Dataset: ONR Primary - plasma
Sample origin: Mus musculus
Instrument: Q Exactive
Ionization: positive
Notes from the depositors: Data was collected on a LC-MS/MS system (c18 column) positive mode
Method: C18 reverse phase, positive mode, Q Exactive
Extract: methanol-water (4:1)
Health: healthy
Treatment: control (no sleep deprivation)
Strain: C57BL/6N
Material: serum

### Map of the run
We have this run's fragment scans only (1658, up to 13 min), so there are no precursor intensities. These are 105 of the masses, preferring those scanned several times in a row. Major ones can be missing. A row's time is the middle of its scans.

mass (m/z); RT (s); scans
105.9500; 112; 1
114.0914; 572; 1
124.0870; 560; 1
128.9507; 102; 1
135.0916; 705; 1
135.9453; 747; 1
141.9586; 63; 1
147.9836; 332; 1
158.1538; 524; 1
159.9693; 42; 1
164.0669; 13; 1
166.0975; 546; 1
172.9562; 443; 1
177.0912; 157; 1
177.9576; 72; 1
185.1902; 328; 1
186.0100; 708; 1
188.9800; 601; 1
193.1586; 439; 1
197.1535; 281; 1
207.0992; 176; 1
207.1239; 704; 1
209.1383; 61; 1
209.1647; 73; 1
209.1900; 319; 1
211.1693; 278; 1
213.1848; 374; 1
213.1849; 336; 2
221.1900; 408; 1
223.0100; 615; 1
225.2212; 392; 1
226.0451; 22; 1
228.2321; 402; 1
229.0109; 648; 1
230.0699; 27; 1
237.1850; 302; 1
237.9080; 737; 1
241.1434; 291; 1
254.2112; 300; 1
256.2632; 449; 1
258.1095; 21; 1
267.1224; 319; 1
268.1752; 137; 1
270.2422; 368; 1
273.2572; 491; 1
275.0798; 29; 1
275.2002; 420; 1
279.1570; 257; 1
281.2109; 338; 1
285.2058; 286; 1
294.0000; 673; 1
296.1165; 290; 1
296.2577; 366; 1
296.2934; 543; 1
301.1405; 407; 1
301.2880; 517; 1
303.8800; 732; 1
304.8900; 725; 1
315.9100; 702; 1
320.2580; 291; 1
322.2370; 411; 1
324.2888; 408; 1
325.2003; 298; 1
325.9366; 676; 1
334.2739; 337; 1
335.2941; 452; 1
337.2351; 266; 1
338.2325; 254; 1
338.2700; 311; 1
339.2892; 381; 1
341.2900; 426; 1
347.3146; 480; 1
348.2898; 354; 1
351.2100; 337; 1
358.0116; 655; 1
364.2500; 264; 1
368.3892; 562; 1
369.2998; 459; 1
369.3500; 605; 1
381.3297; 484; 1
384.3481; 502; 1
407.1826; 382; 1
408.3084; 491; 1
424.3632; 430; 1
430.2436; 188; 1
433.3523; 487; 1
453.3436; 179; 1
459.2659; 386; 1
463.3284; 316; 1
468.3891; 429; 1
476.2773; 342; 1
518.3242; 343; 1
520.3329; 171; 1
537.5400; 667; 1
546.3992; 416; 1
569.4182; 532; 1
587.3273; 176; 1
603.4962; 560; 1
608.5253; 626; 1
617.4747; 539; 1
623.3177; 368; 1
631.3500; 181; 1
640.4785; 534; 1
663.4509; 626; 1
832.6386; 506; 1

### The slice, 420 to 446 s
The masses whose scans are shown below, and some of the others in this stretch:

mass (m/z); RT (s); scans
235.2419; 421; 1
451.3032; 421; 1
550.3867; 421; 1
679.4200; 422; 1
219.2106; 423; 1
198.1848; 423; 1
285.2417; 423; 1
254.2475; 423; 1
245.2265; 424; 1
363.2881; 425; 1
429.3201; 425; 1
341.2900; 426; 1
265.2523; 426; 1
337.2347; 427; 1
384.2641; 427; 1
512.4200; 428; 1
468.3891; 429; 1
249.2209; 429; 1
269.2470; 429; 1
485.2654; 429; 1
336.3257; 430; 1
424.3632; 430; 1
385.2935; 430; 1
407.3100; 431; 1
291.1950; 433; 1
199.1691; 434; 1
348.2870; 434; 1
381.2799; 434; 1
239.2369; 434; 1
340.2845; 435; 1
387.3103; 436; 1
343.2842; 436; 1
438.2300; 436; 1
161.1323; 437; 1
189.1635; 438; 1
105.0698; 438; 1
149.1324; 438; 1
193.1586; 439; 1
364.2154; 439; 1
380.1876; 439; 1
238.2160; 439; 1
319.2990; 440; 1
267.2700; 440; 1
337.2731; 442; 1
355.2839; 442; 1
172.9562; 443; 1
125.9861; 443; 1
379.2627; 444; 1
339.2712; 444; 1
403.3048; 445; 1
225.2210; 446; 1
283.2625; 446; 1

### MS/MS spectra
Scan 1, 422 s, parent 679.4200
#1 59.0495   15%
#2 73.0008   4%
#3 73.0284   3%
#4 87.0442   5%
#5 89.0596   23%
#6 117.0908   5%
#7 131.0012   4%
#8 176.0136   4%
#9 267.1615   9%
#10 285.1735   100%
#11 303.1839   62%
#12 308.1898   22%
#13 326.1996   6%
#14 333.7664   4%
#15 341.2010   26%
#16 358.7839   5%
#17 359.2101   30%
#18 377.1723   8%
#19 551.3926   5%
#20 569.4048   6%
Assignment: By mass alone: 89.0596 C4H9O2+, 87.0442 C4H7O2+, 59.0495 C3H7O+. Often a marker: 89.0596 (polyethylene glycol unit); isomers are possible.

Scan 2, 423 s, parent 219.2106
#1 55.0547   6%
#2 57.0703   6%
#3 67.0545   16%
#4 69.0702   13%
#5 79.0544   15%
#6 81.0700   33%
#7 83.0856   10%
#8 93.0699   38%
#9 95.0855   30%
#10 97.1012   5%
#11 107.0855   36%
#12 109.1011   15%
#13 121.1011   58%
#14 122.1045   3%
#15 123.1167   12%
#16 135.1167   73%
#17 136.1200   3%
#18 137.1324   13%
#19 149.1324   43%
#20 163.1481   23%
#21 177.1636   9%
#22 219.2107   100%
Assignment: Composition C16H27+; not identified further.
Peak formulas, by exact mass:
  219.2107: precursor
  177.1636: C13H21+ (loss of C3H6)
  163.1481: C12H19+ (loss of C4H8)
  149.1324: C11H17+ (loss of C5H10)
  137.1324: C10H17+ (loss of C6H10)
  135.1167: C10H15+ (loss of C6H12)
  123.1167: C9H15+ (loss of C7H12)
  121.1011: C9H13+ (loss of C7H14)
  109.1011: C8H13+
  107.0855: C8H11+
  97.1012: C7H13+
  95.0855: C7H11+
  93.0699: C7H9+
  83.0856: C6H11+
  81.0700: C6H9+
  79.0544: C6H7+
  69.0702: C5H9+
  67.0545: C5H7+
  57.0703: C4H9+
  55.0547: C4H7+

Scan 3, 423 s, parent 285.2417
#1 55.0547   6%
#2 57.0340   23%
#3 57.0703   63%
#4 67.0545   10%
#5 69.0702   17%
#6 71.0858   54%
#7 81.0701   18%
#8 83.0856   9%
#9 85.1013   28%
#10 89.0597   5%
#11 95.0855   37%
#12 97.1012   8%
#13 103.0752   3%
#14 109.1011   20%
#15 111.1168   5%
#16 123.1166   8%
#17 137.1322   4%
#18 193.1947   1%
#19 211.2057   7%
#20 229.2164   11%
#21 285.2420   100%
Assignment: Tentative composition C17H33O3+.
Peak formulas, by exact mass:
  285.2420: precursor
  229.2164: C14H29O2+ (loss of C3H4O)
  211.2057: C14H27O+ (loss of C3H6O2)
  137.1322: C10H17+
  123.1166: C9H15+
  111.1168: C8H15+
  109.1011: C8H13+
  103.0752: C5H11O2+
  97.1012: C7H13+
  95.0855: C7H11+
  85.1013: C6H13+
  83.0856: C6H11+
  81.0701: C6H9+
  71.0858: C5H11+
  69.0702: C5H9+
  67.0545: C5H7+
  57.0703: C4H9+
  57.0340: C3H5O+
  55.0547: C4H7+

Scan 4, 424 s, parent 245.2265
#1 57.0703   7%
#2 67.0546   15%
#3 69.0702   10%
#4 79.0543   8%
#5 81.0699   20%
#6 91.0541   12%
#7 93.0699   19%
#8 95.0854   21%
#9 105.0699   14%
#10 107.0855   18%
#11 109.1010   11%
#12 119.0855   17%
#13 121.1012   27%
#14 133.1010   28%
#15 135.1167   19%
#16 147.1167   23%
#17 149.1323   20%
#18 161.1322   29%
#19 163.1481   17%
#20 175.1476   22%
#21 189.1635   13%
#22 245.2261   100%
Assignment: Composition C18H29+; not identified further. Possibly formed in the source.
Peak formulas, by exact mass:
  245.2261: precursor
  189.1635: C14H21+ (loss of C4H8)
  175.1476: C13H19+ (loss of C5H10)
  163.1481: C12H19+ (loss of C6H10)
  161.1322: C12H17+ (loss of C6H12)
  149.1323: C11H17+ (loss of C7H12)
  147.1167: C11H15+ (loss of C7H14)
  135.1167: C10H15+
  133.1010: C10H13+
  121.1012: C9H13+
  119.0855: C9H11+
  109.1010: C8H13+
  107.0855: C8H11+
  105.0699: C8H9+
  95.0854: C7H11+
  93.0699: C7H9+
  91.0541: C7H7+
  81.0699: C6H9+
  79.0543: C6H7+
  69.0702: C5H9+
  67.0546: C5H7+
  57.0703: C4H9+

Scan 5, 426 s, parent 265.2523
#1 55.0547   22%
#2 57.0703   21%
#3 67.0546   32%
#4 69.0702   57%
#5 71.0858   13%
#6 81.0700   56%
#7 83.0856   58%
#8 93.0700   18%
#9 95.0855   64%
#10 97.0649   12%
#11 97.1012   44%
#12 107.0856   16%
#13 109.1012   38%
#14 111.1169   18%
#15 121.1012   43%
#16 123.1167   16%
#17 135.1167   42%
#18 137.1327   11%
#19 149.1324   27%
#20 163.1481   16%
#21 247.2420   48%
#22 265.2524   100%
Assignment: FA 18:1, C18H34O2, [M+H-H2O]+ (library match).
Peak formulas, by exact mass:
  265.2524: precursor
  247.2420: C18H31+ (loss of H2O)
  163.1481: C12H19+
  149.1324: C11H17+
  137.1327: C10H17+
  135.1167: C10H15+
  123.1167: C9H15+
  121.1012: C9H13+
  111.1169: C8H15+
  109.1012: C8H13+
  107.0856: C8H11+
  97.1012: C7H13+
  97.0649: C6H9O+
  95.0855: C7H11+
  93.0700: C7H9+
  83.0856: C6H11+
  81.0700: C6H9+
  71.0858: C5H11+
  69.0702: C5H9+
  67.0546: C5H7+
  57.0703: C4H9+
  55.0547: C4H7+

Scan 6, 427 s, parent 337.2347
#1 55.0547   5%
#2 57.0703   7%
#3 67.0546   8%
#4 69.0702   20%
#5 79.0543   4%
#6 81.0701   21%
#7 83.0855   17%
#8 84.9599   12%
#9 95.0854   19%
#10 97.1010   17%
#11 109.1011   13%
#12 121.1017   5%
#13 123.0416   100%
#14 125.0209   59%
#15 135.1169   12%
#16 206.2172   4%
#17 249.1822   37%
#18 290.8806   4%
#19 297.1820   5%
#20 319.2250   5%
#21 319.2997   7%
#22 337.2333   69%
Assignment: Composition C18H34NaO4+; not identified further. This ion alone may not settle the call.
Peak formulas, by exact mass:
  337.2333: precursor
  319.2250: C18H32NaO3+ (loss of H2O)
  249.1822: C14H26NaO2+ (loss of C4H8O2)
  135.1169: C10H15+
  125.0209: C4H6NaO3+
  123.0416: C5H8NaO2+
  121.1017: C9H13+
  109.1011: C8H13+
  97.1010: C7H13+
  95.0854: C7H11+
  83.0855: C6H11+
  81.0701: C6H9+
  79.0543: C6H7+
  69.0702: C5H9+
  67.0546: C5H7+
  57.0703: C4H9+
  55.0547: C4H7+

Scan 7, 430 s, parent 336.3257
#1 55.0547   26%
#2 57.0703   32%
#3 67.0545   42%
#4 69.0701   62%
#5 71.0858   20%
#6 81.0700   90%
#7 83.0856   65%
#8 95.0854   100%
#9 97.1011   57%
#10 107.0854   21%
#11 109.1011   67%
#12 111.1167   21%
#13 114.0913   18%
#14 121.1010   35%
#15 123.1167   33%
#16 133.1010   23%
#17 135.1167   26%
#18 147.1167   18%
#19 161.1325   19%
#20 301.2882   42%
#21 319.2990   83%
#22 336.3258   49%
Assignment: C22H42NO+; most likely C22H41NO as [M+H]+. No structure assigned.
Peak formulas, by exact mass:
  336.3258: precursor
  319.2990: C22H39O+ (loss of NH3)
  301.2882: C22H37+ (loss of H2O + NH3)
  161.1325: C12H17+
  147.1167: C11H15+
  135.1167: C10H15+
  133.1010: C10H13+
  123.1167: C9H15+
  121.1010: C9H13+
  114.0913: C6H12NO+
  111.1167: C8H15+
  109.1011: C8H13+
  107.0854: C8H11+
  97.1011: C7H13+
  95.0854: C7H11+
  83.0856: C6H11+
  81.0700: C6H9+
  71.0858: C5H11+
  69.0701: C5H9+
  67.0545: C5H7+
  57.0703: C4H9+
  55.0547: C4H7+

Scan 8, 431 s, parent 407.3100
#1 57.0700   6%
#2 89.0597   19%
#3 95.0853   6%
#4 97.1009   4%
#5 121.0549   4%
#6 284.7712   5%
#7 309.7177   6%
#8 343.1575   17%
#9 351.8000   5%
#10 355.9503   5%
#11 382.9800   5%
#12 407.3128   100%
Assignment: By mass alone: 97.1009 C7H13+, 95.0853 C7H11+, 89.0597 C4H9O2+, 57.0700 C4H9+. Often a marker: 89.0597 (polyethylene glycol unit); isomers are possible.

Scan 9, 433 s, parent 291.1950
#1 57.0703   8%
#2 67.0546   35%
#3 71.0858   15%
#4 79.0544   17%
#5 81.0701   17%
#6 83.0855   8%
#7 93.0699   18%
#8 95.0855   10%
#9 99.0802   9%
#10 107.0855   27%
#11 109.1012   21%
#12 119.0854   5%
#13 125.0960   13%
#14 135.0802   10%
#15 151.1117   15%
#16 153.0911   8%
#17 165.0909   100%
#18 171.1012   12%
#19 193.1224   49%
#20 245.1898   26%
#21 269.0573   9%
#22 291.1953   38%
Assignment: Composition C18H27O3+; not identified further.
Peak formulas, by exact mass:
  291.1953: precursor
  245.1898: C17H25O+ (loss of CH2O2)
  193.1224: C12H17O2+ (loss of C6H10O)
  171.1012: C9H15O3+
  165.0909: C10H13O2+
  153.0911: C9H13O2+
  151.1117: C10H15O+
  135.0802: C9H11O+
  125.0960: C8H13O+
  119.0854: C9H11+
  109.1012: C8H13+
  107.0855: C8H11+
  99.0802: C6H11O+
  95.0855: C7H11+
  93.0699: C7H9+
  83.0855: C6H11+
  81.0701: C6H9+
  79.0544: C6H7+
  71.0858: C5H11+
  67.0546: C5H7+
  57.0703: C4H9+

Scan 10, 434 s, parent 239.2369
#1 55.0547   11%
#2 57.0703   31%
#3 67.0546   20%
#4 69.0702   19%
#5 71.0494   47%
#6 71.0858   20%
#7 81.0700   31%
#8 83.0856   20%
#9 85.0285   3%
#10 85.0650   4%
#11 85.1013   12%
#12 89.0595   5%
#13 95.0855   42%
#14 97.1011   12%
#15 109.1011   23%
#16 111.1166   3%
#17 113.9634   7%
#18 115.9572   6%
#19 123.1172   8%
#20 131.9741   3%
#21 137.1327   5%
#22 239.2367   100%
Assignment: Composition C16H31O+; not identified further. Likely class: Fatty Acyls.
Peak formulas, by exact mass:
  239.2367: precursor
  137.1327: C10H17+
  123.1172: C9H15+
  111.1166: C8H15+
  109.1011: C8H13+
  97.1011: C7H13+
  95.0855: C7H11+
  85.1013: C6H13+
  85.0650: C5H9O+
  83.0856: C6H11+
  81.0700: C6H9+
  71.0858: C5H11+
  71.0494: C4H7O+
  69.0702: C5H9+
  67.0546: C5H7+
  57.0703: C4H9+
  55.0547: C4H7+

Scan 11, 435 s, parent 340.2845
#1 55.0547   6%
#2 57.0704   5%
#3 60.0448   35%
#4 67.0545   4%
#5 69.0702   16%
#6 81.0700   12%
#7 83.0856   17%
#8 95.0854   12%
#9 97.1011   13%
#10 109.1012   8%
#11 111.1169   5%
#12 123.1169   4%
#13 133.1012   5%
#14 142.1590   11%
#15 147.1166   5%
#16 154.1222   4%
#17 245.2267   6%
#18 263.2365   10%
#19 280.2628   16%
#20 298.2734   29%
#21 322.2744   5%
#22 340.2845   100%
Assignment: Composition C20H38NO3+; not identified further.
Peak formulas, by exact mass:
  340.2845: precursor
  322.2744: C20H36NO2+ (loss of H2O)
  298.2734: C18H36NO2+ (loss of C2H2O)
  280.2628: C18H34NO+ (loss of C2H4O2)
  263.2365: C18H31O+ (loss of C2H7NO2)
  245.2267: C18H29+
  154.1222: C9H16NO+
  147.1166: C11H15+
  142.1590: C9H20N+
  133.1012: C10H13+
  123.1169: C9H15+
  111.1169: C8H15+
  109.1012: C8H13+
  97.1011: C7H13+
  95.0854: C7H11+
  83.0856: C6H11+
  81.0700: C6H9+
  69.0702: C5H9+
  67.0545: C5H7+
  60.0448: C2H6NO+
  57.0704: C4H9+
  55.0547: C4H7+

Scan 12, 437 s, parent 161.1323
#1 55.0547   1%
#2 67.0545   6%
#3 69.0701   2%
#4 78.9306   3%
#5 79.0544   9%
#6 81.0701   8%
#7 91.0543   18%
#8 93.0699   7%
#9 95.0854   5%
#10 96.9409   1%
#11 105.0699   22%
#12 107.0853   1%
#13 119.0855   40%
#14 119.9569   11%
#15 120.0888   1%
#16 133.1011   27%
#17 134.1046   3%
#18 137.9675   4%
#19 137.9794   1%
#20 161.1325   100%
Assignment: Composition C12H17+; not identified further. Possibly formed in the source.
Peak formulas, by exact mass:
  161.1325: precursor
  133.1011: C10H13+ (loss of C2H4)
  119.0855: C9H11+ (loss of C3H6)
  105.0699: C8H9+ (loss of C4H8)
  95.0854: C7H11+ (loss of C5H6)
  93.0699: C7H9+ (loss of C5H8)
  91.0543: C7H7+ (loss of C5H10)
  81.0701: C6H9+ (loss of C6H8)
  79.0544: C6H7+ (loss of C6H10)
  69.0701: C5H9+ (loss of C7H8)
  67.0545: C5H7+ (loss of C7H10)

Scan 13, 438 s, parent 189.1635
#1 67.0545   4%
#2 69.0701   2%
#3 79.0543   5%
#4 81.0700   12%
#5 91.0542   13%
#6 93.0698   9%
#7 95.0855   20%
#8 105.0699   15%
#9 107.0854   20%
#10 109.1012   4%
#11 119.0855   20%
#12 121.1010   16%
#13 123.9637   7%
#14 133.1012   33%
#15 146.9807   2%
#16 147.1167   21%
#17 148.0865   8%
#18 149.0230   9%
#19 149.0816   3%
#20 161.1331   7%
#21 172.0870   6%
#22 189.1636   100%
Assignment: Composition C14H21+; not identified further.
Peak formulas, by exact mass:
  189.1636: precursor
  161.1331: C12H17+ (loss of C2H4)
  147.1167: C11H15+ (loss of C3H6)
  133.1012: C10H13+ (loss of C4H8)
  121.1010: C9H13+ (loss of C5H8)
  119.0855: C9H11+ (loss of C5H10)
  109.1012: C8H13+ (loss of C6H8)
  107.0854: C8H11+ (loss of C6H10)
  105.0699: C8H9+ (loss of C6H12)
  95.0855: C7H11+ (loss of C7H10)
  93.0698: C7H9+ (loss of C7H12)
  91.0542: C7H7+ (loss of C7H14)
  81.0700: C6H9+
  79.0543: C6H7+
  69.0701: C5H9+
  67.0545: C5H7+

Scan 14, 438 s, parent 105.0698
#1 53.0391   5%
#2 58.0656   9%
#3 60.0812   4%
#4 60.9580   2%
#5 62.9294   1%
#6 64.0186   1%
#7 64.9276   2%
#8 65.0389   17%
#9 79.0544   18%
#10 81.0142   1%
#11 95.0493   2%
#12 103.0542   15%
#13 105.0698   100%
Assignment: Composition C8H9+; not identified further.
Peak formulas, by exact mass:
  105.0698: precursor
  79.0544: C6H7+ (loss of C2H2)
  65.0389: C5H5+ (loss of C3H4)
  53.0391: C4H5+ (loss of C4H4)
Structure candidates for C8H10O [M+H-H2O]+, most likely first:
  2-Phenylethanol, OCCc1ccccc1 0.15
  1-Phenylethanol, CC(O)c1ccccc1 0.07
  4-Ethylphenol, CCc1ccc(O)cc1 0.06
  not listed 0.72

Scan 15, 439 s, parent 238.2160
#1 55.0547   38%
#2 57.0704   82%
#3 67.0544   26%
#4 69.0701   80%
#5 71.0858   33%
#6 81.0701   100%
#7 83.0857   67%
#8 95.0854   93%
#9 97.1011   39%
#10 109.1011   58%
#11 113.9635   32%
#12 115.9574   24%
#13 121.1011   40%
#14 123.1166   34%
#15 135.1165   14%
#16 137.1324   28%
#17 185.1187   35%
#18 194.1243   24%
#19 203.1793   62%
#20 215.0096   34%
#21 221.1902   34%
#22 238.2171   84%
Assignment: Composition C15H28NO+; not identified further.
Peak formulas, by exact mass:
  238.2171: precursor
  221.1902: C15H25O+ (loss of NH3)
  203.1793: C15H23+ (loss of H2O + NH3)
  137.1324: C10H17+
  135.1165: C10H15+
  123.1166: C9H15+
  121.1011: C9H13+
  109.1011: C8H13+
  97.1011: C7H13+
  95.0854: C7H11+
  83.0857: C6H11+
  81.0701: C6H9+
  71.0858: C5H11+
  69.0701: C5H9+
  67.0544: C5H7+
  57.0704: C4H9+
  55.0547: C4H7+

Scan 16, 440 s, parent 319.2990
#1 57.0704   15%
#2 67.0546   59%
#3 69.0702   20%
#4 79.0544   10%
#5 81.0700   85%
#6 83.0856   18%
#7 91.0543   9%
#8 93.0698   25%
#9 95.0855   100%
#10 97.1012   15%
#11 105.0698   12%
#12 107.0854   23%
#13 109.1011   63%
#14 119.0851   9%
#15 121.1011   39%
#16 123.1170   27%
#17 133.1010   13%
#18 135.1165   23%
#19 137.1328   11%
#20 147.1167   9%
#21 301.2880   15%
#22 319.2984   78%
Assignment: Composition C22H39O+; not identified further.
Peak formulas, by exact mass:
  319.2984: precursor
  301.2880: C22H37+ (loss of H2O)
  147.1167: C11H15+
  137.1328: C10H17+
  135.1165: C10H15+
  133.1010: C10H13+
  123.1170: C9H15+
  121.1011: C9H13+
  119.0851: C9H11+
  109.1011: C8H13+
  107.0854: C8H11+
  105.0698: C8H9+
  97.1012: C7H13+
  95.0855: C7H11+
  93.0698: C7H9+
  91.0543: C7H7+
  83.0856: C6H11+
  81.0700: C6H9+
  79.0544: C6H7+
  69.0702: C5H9+
  67.0546: C5H7+
  57.0704: C4H9+

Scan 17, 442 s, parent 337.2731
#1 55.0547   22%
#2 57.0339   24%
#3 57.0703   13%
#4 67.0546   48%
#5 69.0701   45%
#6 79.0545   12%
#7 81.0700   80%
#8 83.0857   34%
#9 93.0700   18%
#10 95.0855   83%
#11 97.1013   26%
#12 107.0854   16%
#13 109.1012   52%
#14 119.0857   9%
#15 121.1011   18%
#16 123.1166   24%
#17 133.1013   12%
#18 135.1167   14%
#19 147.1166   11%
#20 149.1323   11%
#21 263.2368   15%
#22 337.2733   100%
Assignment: Composition C21H37O3+; not identified further.
Peak formulas, by exact mass:
  337.2733: precursor
  263.2368: C18H31O+ (loss of C3H6O2)
  149.1323: C11H17+
  147.1166: C11H15+
  135.1167: C10H15+
  133.1013: C10H13+
  123.1166: C9H15+
  121.1011: C9H13+
  119.0857: C9H11+
  109.1012: C8H13+
  107.0854: C8H11+
  97.1013: C7H13+
  95.0855: C7H11+
  93.0700: C7H9+
  83.0857: C6H11+
  81.0700: C6H9+
  79.0545: C6H7+
  69.0701: C5H9+
  67.0546: C5H7+
  57.0703: C4H9+
  57.0339: C3H5O+
  55.0547: C4H7+

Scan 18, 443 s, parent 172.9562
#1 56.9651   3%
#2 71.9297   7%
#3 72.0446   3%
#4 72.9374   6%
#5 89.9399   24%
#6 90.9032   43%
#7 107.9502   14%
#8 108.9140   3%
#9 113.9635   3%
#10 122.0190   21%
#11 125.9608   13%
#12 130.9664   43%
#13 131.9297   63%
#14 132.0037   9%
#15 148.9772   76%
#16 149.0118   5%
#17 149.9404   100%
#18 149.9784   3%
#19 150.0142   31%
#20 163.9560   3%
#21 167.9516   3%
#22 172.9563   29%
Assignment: Likely inorganic or metal-containing ion.

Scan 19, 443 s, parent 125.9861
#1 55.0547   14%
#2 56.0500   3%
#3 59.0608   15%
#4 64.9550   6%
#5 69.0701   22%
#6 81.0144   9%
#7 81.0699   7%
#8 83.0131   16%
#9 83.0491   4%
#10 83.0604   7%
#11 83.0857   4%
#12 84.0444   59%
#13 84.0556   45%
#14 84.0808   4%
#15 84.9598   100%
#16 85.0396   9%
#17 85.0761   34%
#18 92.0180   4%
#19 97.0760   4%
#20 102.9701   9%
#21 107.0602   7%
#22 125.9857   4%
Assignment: Unassigned.

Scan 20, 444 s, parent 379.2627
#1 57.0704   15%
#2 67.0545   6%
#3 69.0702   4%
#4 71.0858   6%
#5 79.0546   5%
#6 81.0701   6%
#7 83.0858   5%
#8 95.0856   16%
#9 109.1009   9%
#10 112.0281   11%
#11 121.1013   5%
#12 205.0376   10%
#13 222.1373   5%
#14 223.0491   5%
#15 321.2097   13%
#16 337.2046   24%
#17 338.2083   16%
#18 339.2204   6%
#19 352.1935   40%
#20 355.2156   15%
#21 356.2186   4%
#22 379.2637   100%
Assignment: By mass alone: 121.1013 C9H13+, 109.1009 C8H13+, 95.0856 C7H11+, 83.0858 C6H11+, 81.0701 C6H9+, 79.0546 C6H7+, 71.0858 C5H11+, 69.0702 C5H9+, 67.0545 C5H7+, 57.0704 C4H9+.

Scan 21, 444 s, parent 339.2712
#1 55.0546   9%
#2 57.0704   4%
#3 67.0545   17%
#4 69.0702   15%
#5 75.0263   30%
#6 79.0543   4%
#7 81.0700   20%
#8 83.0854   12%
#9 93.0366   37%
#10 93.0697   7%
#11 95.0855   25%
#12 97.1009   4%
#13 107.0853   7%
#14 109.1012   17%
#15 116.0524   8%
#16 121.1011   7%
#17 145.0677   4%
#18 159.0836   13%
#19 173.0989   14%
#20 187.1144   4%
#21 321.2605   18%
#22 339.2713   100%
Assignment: The ion is best explained as C21H39OS+.
Peak formulas, by exact mass:
  339.2713: precursor
  321.2605: C21H37S+ (loss of H2O)
  187.1144: C10H19OS+
  173.0989: C9H17OS+
  159.0836: C8H15OS+
  145.0677: C7H13OS+
  121.1011: C9H13+
  109.1012: C8H13+
  107.0853: C8H11+
  97.1009: C7H13+
  95.0855: C7H11+
  93.0697: C7H9+
  93.0366: C3H9OS+
  83.0854: C6H11+
  81.0700: C6H9+
  79.0543: C6H7+
  75.0263: C3H7S+
  69.0702: C5H9+
  67.0545: C5H7+
  57.0704: C4H9+
  55.0546: C4H7+

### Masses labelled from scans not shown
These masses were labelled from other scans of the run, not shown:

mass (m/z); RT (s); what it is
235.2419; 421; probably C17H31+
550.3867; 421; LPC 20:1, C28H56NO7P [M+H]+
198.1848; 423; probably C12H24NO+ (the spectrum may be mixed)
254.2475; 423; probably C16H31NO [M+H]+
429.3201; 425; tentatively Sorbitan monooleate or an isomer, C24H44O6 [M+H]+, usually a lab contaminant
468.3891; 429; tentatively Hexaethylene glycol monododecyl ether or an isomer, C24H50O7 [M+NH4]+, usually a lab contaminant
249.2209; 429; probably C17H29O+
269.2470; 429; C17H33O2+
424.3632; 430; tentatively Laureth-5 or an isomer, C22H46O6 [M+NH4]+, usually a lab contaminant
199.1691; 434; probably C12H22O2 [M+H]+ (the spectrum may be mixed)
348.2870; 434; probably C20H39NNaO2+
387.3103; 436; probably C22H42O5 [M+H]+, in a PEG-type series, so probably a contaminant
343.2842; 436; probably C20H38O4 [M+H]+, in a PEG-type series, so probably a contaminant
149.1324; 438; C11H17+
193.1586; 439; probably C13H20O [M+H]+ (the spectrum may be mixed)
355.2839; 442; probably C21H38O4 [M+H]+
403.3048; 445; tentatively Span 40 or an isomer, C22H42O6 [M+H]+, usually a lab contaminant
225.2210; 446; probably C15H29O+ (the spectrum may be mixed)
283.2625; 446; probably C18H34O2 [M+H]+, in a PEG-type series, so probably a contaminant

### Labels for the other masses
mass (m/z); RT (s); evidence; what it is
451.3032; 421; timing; probably [M+Na]+ of the molecule that gives 429.3201 (tentatively Sorbitan monooleate or an isomer), usually a lab contaminant
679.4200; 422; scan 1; unlabelled
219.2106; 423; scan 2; C16H27+
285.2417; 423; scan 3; tentatively C17H33O3+
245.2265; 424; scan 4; C18H29+
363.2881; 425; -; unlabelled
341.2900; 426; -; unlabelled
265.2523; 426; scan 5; putatively FA 18:1, C18H34O2 [M+H-H2O]+
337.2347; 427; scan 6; probably C18H34NaO4+
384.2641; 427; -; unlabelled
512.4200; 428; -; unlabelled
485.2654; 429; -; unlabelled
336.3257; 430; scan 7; probably C22H41NO [M+H]+
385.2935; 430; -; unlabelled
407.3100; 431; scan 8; unlabelled
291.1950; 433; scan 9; C18H27O3+
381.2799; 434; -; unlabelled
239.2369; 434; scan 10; C16H31O+, in a PEG-type series, so probably a contaminant
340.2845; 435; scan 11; C20H38NO3+
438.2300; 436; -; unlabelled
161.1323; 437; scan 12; C12H17+
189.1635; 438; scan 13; C14H21+
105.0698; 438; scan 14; C8H9+
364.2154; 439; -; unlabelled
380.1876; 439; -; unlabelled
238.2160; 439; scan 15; C15H28NO+
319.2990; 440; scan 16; C22H39O+
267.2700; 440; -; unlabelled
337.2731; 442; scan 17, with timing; probably [M+H-H2O]+ of the molecule that gives 355.2839 (C21H38O4)
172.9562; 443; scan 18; probably an inorganic or metal-containing ion
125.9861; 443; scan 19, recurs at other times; unlabelled (perhaps background, or a peak's tail)
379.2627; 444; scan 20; unlabelled
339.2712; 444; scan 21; C21H39OS+

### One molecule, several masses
- At 425 s, 2 masses probably come from one molecule, tentatively Sorbitan monooleate or an isomer (C24H44O6), usually a lab contaminant: 429.3201 [M+H]+ and 451.3032 [M+Na]+.
- At 442 s, 2 masses probably come from one molecule, C21H38O4: 355.2839 [M+H]+ and 337.2731 [M+H-H2O]+.